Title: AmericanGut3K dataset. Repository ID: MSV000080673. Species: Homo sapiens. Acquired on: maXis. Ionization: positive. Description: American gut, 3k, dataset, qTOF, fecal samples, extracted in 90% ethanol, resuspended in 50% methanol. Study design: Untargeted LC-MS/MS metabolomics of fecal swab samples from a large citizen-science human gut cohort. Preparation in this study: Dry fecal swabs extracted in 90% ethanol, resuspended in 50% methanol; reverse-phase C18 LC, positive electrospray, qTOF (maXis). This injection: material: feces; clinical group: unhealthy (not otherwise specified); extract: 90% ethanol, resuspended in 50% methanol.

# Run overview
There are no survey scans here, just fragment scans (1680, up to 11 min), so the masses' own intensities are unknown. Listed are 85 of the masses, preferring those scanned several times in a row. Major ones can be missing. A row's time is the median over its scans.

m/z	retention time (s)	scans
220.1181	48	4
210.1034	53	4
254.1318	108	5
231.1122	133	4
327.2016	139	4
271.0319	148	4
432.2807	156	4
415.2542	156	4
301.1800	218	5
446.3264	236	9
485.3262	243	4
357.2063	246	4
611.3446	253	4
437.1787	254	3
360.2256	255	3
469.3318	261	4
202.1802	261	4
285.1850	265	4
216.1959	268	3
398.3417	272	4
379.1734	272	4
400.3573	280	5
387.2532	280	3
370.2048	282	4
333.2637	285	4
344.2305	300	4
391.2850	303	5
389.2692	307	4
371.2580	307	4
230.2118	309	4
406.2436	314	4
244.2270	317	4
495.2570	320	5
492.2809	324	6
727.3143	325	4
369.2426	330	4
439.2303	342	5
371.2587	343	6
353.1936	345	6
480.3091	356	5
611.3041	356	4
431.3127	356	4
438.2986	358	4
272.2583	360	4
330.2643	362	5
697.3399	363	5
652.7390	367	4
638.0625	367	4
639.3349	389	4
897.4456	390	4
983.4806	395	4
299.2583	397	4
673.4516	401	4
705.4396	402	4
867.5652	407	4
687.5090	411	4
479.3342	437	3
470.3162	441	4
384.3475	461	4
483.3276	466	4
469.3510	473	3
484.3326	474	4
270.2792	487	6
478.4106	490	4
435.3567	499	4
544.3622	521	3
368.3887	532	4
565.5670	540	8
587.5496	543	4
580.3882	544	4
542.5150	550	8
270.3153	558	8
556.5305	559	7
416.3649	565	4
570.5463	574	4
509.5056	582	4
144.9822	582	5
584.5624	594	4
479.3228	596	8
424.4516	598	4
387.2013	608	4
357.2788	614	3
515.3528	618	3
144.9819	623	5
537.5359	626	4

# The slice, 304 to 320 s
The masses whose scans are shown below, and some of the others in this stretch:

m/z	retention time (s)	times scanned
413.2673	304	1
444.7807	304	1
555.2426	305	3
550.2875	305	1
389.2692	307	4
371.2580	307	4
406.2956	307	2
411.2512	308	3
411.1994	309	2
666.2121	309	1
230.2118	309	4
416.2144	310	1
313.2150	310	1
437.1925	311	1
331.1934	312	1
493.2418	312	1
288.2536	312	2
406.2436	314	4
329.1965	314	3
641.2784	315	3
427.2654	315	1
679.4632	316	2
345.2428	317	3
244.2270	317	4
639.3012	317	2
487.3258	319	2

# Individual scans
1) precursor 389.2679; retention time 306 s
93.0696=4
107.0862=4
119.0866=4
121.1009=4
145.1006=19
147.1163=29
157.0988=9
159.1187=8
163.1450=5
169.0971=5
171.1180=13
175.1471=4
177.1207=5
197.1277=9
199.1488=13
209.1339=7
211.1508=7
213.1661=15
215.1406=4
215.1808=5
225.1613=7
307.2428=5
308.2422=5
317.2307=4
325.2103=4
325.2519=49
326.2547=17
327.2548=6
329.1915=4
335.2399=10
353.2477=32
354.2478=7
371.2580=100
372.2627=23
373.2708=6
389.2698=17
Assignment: [M+H]+ of C24H36O4; a weak lead is 3,12-Diketocholanic acid, CC(CCC(=O)O)C1CCC2C3CCC4CC(=O)CCC4(C)C3CC(=O)C12C or something close to it. Estimated probability 0.50. Class: Steroids and steroid derivatives.
Annotated peaks: 389.2698 C24H37O4+ (precursor); 371.2580 C24H35O3+ (H2O lost); 353.2477 C24H33O2+ (2 H2O lost); 325.2519 C23H33O+ (CH2O2 + H2O lost); 307.2428 C23H31+; 199.1488 C15H19+; 175.1471 C13H19+; 147.1163 C11H15+; 145.1006 C11H13+; 121.1009 C9H13+; 107.0862 C8H11+; 93.0696 C7H9+
Possible structures for C24H36O4 [M+H]+ (probability): 32% 3,12-Diketocholanic acid, CC(CCC(=O)O)C1CCC2C3CCC4CC(=O)CCC4(C)C3CC(=O)C12C; 5% 7,12-Dioxo-5beta-cholan-24-oic acid, CC(CCC(=O)O)C1CCC2C3C(=O)CC4CCCCC4(C)C3CC(=O)C12C; 63% not listed

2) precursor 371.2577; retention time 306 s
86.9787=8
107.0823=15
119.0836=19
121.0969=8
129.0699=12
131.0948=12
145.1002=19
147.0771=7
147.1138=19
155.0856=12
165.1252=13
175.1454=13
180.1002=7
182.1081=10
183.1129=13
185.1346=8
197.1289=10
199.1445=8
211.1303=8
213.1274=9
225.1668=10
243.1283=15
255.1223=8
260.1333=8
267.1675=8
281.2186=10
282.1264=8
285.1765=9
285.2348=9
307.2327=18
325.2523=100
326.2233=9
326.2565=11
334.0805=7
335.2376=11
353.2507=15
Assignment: Elutes with scan 1, and together they fit one molecule, C24H36O4, as [M+H]+ there and [M+H-H2O]+ here. The ion is then C24H35O3+.

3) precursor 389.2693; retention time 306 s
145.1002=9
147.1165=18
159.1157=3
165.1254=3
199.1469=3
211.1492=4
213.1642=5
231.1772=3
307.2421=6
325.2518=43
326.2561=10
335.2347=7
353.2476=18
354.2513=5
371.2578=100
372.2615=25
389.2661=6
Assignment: Ion formula C24H37O4+; adduct and structure open. Estimated probability 1.00. Class: Steroids and steroid derivatives.
Annotated peaks: 389.2661 C24H37O4+ (precursor); 371.2578 C24H35O3+ (H2O lost); 353.2476 C24H33O2+ (2 H2O lost); 335.2347 C24H31O+ (3 H2O lost); 325.2518 C23H33O+ (CH2O2 + H2O lost); 307.2421 C23H31+; 213.1642 C16H21+; 147.1165 C11H15+; 145.1002 C11H13+

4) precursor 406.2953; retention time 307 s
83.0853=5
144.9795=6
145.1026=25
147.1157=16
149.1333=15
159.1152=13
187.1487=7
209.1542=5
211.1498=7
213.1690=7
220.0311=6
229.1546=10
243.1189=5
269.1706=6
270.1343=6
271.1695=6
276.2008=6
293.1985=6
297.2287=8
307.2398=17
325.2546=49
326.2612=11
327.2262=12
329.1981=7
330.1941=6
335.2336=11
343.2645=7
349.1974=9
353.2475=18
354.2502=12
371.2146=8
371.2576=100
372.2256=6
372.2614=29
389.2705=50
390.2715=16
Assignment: Appears at about the same time as scan 1, and the two masses fit one molecule, C24H36O4, as [M+H]+ there and [M+NH4]+ here. So this ion is probably C24H40NO4+.

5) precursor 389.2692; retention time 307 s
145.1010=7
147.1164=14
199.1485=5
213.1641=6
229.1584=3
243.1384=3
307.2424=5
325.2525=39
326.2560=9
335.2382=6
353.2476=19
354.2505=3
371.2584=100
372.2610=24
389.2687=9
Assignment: Ion formula C24H37O4+; adduct and structure open. Estimated probability 1.00.
Annotated peaks: 389.2687 C24H37O4+ (precursor); 371.2584 C24H35O3+ (H2O lost); 353.2476 C24H33O2+ (2 H2O lost); 335.2382 C24H31O+ (3 H2O lost); 325.2525 C23H33O+ (CH2O2 + H2O lost); 307.2424 C23H31+; 213.1641 C16H21+; 199.1485 C15H19+; 147.1164 C11H15+; 145.1010 C11H13+

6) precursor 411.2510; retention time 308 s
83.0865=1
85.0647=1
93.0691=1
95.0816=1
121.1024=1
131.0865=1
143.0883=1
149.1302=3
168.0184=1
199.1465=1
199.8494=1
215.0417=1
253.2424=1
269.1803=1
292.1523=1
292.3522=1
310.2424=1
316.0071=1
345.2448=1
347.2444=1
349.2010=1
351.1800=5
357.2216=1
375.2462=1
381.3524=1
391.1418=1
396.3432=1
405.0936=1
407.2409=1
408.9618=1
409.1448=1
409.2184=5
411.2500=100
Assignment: Comes out with scan 1, and the two masses fit one molecule, C24H36O4, as [M+H]+ there and [M+Na]+ here. That would make the ion C24H36NaO4+.

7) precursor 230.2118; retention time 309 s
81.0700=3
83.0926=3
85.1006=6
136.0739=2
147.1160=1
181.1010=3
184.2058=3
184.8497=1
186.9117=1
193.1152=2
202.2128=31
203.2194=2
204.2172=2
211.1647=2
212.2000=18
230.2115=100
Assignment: Ion formula C13H28NO2+; adduct and structure open. A better scan would help confirm this.

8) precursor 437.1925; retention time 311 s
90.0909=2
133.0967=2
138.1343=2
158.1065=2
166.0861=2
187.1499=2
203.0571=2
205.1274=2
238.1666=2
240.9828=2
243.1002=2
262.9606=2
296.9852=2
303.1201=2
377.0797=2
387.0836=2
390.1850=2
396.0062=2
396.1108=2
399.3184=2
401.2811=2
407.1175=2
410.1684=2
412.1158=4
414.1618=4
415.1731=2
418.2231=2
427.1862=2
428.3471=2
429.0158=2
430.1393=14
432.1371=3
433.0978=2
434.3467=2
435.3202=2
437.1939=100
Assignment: Ion formula probably C24H30NaO6+.

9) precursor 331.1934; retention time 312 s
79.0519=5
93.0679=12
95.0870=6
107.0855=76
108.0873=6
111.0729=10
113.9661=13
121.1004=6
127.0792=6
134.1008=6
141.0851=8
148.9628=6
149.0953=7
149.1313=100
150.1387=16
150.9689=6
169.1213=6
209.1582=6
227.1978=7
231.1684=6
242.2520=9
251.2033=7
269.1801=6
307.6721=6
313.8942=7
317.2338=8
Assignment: Low-mass fragments fit 149.1313 C11H17+, 121.1004 C9H13+, 107.0855 C8H11+.

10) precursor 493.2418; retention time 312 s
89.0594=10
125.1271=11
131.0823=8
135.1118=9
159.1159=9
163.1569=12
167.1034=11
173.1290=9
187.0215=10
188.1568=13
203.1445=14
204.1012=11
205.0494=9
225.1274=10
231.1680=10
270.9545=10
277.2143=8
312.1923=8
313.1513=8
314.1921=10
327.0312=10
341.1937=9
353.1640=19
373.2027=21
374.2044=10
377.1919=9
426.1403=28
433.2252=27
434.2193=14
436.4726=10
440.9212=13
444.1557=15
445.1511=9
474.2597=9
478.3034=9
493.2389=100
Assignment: Ion formula probably C24H38NaO9+. A better scan would help confirm this.

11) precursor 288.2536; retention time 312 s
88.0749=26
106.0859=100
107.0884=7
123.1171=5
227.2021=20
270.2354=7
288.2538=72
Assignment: [M+H]+ of C16H33NO3; a weak lead is CCCCCCCCCCCCCNC(CO)C(=O)O or something close to it. A better scan would help confirm this. Estimated probability 0.69.
Annotated peaks: 288.2538 C16H34NO3+ (precursor); 123.1171 C9H15+; 106.0859 C4H12NO2+; 88.0749 C4H10NO+
Possible structures for C16H33NO3 [M+H]+ (probability): 9% CCCCCCCCCCCCCNC(CO)C(=O)O; 6% 2-(dodecylamino)-4-hydroxybutanoic acid, CCCCCCCCCCCCNC(CCO)C(=O)O; 85% not listed

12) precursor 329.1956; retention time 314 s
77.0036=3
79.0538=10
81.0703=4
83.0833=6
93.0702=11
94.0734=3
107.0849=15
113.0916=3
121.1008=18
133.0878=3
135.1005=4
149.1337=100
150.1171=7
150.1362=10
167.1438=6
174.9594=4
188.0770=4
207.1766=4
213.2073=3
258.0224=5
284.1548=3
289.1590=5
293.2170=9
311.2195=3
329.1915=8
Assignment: Ion formula C17H29O6+; adduct and structure open. A better scan would help confirm this.

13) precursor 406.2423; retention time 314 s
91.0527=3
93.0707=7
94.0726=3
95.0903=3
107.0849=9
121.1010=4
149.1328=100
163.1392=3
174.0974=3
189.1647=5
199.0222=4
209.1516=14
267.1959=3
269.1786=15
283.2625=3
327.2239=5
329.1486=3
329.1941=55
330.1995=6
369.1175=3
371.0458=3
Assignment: Ion formula probably C19H36NO8+. A better scan would help confirm this. Estimated probability 0.81.
Annotated peaks: 329.1941 C17H29O6+ (C2H7NO2 lost); 149.1328 C11H17+; 121.1010 C9H13+; 107.0849 C8H11+

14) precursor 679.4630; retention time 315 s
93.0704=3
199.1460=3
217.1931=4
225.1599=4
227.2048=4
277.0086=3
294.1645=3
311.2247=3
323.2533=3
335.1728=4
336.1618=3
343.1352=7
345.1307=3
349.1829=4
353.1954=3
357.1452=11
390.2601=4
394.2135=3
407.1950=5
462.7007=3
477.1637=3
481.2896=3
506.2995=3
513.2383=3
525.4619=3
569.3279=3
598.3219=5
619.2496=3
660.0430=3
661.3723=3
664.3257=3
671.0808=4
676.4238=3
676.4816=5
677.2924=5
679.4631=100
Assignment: Ion formula probably C33H68NaO12+. This ion alone may not settle the call.

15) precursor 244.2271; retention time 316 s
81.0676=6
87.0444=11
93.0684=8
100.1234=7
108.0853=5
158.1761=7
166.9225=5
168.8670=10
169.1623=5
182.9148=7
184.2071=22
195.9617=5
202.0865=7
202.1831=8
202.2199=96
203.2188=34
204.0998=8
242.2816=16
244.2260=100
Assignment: Ion formula C14H30NO2+; adduct and structure open. A better scan would help confirm this.

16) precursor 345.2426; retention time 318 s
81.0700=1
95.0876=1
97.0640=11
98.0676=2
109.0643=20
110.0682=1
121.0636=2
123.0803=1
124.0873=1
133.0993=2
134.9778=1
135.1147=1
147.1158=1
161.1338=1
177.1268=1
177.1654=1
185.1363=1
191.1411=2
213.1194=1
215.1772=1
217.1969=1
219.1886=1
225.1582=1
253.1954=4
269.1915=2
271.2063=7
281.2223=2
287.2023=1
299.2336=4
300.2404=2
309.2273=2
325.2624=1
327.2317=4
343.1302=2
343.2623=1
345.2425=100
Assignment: [M+H]+ of C22H32O3; best candidate, uncertain: 3-oxo-23,24-bisnor-4-cholenoate, CC(C(=O)O)C1CCC2C3CCC4=CC(=O)CCC4(C)C3CCC12C. Estimated probability 0.54. Class: Steroids and steroid derivatives.
Annotated peaks: 345.2425 C22H33O3+ (precursor); 327.2317 C22H31O2+ (H2O lost); 271.2063 C19H27O+ (C3H6O2 lost); 253.1954 C19H25+ (C3H8O3 lost); 177.1268 C12H17O+; 147.1158 C11H15+; 121.0636 C8H9O+; 109.0643 C7H9O+; 97.0640 C6H9O+; 81.0700 C6H9+
Possible structures for C22H32O3 [M+H]+ (probability): 54% 3-oxo-23,24-bisnor-4-cholenoate, CC(C(=O)O)C1CCC2C3CCC4=CC(=O)CCC4(C)C3CCC12C; 6% CC(O)(C=O)C1CCC2C3CCC4=CC(=O)CCC4(C)C3CCC21C; 4% Testosterone propionate, CCC(=O)OC1CCC2C3CC=C4CC(=O)CCC4(C)C3CCC12C; 36% not listed

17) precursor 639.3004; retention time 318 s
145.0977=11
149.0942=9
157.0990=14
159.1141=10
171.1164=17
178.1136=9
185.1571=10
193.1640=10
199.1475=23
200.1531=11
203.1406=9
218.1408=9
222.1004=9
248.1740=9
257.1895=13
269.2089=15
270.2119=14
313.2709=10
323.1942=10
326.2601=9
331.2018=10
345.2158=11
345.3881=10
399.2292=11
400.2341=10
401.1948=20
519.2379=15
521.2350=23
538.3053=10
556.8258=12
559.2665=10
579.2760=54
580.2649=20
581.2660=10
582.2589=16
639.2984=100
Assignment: Ion formula probably C30H48NaO13+. A better scan would help confirm this. Estimated probability 0.75.
Annotated peaks: 639.2984 C30H48NaO13+ (precursor); 579.2760 C28H44NaO11+ (C2H4O2 lost); 519.2379 C22H40NaO12+; 401.1948 C21H30NaO6+; 326.2601 C23H34O+•; 257.1895 C18H25O+; 222.1004 C14H15NaO+•; 203.1406 C12H20NaO+; 199.1475 C15H19+; 171.1164 C13H15+; 149.0942 C8H14NaO+

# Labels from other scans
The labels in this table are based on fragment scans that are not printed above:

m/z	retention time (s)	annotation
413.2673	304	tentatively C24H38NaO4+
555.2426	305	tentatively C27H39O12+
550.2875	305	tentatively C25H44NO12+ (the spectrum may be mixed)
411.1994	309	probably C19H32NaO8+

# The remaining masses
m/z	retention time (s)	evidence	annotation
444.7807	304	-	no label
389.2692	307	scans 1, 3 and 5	tentatively 3,12-Diketocholanic acid or an isomer, C24H36O4 [M+H]+
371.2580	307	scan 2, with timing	probably [M+H-H2O]+ of the molecule that gives 389.2692 (tentatively 3,12-Diketocholanic acid or an isomer)
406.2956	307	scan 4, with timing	probably [M+NH4]+ of the molecule that gives 389.2692 (tentatively 3,12-Diketocholanic acid or an isomer)
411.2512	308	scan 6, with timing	probably [M+Na]+ of the molecule that gives 389.2692 (tentatively 3,12-Diketocholanic acid or an isomer)
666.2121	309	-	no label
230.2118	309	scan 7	probably C13H28NO2+
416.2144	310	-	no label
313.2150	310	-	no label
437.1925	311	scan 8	tentatively C24H30NaO6+
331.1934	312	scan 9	no label
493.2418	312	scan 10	tentatively C24H38NaO9+
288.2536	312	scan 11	tentatively CCCCCCCCCCCCCNC(CO)C(=O)O or an isomer, C16H33NO3 [M+H]+
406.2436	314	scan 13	tentatively C19H36NO8+
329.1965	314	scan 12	probably C17H29O6+
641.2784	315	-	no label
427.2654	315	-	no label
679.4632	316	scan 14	tentatively C33H68NaO12+
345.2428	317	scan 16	tentatively 3-oxo-23,24-bisnor-4-cholenoate, C22H32O3 [M+H]+
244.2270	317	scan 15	probably C14H30NO2+
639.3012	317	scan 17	tentatively C30H48NaO13+
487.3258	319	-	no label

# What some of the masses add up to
- At 307 s, 4 masses probably come from one molecule, tentatively 3,12-Diketocholanic acid or an isomer (C24H36O4): 389.2692 [M+H]+, 411.2512 [M+Na]+, 406.2956 [M+NH4]+ and 371.2580 [M+H-H2O]+.